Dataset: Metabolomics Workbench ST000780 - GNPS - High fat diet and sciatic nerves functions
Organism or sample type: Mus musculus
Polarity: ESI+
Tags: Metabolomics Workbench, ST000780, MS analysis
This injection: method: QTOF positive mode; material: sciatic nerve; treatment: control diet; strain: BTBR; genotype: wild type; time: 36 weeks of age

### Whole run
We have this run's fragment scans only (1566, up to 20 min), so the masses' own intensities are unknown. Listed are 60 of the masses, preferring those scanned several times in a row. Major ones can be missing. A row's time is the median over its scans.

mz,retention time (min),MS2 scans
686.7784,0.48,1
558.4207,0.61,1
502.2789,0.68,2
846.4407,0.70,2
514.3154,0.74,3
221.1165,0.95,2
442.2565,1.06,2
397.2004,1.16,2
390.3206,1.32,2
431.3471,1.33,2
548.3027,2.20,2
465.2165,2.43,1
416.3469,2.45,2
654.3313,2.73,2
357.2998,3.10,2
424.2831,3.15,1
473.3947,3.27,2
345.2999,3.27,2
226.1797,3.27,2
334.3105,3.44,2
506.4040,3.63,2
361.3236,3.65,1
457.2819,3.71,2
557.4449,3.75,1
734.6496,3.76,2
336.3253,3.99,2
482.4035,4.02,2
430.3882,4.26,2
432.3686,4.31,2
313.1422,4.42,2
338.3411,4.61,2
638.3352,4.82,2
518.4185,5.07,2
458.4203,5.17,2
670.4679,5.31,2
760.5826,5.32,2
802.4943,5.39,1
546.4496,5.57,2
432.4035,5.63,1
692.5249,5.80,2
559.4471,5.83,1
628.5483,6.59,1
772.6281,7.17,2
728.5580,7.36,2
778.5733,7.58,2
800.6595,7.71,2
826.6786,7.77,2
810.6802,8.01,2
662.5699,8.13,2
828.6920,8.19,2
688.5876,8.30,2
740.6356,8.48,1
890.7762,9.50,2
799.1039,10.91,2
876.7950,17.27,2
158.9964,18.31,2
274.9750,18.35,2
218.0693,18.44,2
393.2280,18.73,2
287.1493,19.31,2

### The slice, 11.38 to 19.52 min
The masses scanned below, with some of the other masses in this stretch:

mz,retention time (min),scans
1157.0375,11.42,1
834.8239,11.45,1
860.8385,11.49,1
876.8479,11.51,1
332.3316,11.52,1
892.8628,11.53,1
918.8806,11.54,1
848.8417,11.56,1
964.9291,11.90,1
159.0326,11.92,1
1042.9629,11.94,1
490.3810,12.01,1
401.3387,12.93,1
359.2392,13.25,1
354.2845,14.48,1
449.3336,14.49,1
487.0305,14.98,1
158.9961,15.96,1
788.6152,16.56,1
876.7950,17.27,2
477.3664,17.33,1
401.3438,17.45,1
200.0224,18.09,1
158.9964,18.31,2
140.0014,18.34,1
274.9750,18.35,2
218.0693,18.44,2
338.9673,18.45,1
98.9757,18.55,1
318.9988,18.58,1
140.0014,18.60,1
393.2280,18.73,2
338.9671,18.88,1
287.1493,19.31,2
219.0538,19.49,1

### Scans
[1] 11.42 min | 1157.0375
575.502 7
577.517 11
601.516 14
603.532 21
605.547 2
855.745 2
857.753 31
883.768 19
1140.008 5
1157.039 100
The ion is C73H138NO8+.

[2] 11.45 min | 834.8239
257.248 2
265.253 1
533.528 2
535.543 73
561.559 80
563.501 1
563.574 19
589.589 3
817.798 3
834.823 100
Ion formula probably C54H108NO4+. Likely class: Fatty Acyls.
Peak formulas, by exact mass:
- 535.543 C36H71O2+
- 561.559 C38H73O2+
- 817.798 C54H105O4+ loss of NH3
- 834.823 C54H108NO4+ precursor

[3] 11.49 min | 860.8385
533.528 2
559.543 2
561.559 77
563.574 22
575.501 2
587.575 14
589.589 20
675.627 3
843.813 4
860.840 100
Ion formula probably C56H110NO4+.
Peak formulas, by exact mass:
- 561.559 C38H73O2+
- 563.574 C38H75O2+
- 587.575 C40H75O2+
- 860.840 C56H110NO4+ precursor

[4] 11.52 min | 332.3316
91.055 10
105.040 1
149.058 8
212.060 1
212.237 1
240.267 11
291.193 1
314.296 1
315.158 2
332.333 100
By mass alone: 91.055 C7H7+.

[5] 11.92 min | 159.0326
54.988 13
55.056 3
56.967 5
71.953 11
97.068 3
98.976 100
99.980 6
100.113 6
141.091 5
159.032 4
Likely inorganic or metal-containing ion.

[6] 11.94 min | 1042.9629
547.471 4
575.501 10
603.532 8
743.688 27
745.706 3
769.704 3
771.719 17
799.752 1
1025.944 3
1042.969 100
Ion formula probably C67H126NO6+. What was isolated is the M+2 isotope of that ion.

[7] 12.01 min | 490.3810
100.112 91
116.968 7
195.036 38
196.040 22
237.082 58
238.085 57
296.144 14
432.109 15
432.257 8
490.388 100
By mass alone: 100.112 C6H14N+.

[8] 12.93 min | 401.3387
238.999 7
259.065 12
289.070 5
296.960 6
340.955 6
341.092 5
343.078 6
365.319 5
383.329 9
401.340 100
Ion formula probably C27H45O2+. This spectrum alone may not be enough to confirm it.

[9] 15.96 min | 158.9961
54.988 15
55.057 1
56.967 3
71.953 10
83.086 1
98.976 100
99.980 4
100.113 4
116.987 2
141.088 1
Likely inorganic or metal-containing ion.

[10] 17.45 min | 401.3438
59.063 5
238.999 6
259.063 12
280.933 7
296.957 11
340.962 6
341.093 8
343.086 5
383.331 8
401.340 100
Ion formula probably C27H45O2+.

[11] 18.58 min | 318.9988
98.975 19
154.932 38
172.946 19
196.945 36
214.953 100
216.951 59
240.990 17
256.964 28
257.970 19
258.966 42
Likely inorganic or metal-containing ion.

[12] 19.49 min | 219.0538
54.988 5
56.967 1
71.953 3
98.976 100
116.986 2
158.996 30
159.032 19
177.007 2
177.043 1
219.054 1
Likely metal adduct ion.

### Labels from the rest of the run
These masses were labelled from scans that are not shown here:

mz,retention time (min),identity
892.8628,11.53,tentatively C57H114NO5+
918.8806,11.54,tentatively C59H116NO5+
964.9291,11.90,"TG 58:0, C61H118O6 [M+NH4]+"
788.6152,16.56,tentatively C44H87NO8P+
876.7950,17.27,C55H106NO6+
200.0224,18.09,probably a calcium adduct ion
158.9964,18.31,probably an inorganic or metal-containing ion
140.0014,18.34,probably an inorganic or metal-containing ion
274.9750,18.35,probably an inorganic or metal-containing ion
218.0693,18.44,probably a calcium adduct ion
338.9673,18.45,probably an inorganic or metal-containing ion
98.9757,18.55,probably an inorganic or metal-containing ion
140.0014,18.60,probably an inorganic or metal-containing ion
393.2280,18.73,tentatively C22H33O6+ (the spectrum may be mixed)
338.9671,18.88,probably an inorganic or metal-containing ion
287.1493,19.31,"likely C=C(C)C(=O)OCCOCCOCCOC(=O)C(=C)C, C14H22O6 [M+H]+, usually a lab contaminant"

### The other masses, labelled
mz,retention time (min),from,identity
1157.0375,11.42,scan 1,probably C73H138NO8+
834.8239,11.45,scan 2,tentatively C54H108NO4+
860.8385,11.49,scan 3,tentatively C56H110NO4+
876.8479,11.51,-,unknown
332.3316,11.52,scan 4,unknown
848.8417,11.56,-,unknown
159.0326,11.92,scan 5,probably an inorganic or metal-containing ion
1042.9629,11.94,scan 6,perhaps an isotope peak of C67H126NO6+
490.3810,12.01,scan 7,unknown
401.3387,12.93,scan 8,tentatively C27H45O2+
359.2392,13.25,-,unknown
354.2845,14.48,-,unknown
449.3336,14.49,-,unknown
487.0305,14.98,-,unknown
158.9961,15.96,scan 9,probably an inorganic or metal-containing ion
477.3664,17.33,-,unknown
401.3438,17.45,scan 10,tentatively C27H45O2+
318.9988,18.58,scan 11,probably an inorganic or metal-containing ion
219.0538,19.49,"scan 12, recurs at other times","probably a metal adduct ion (perhaps background, or a peak's tail)"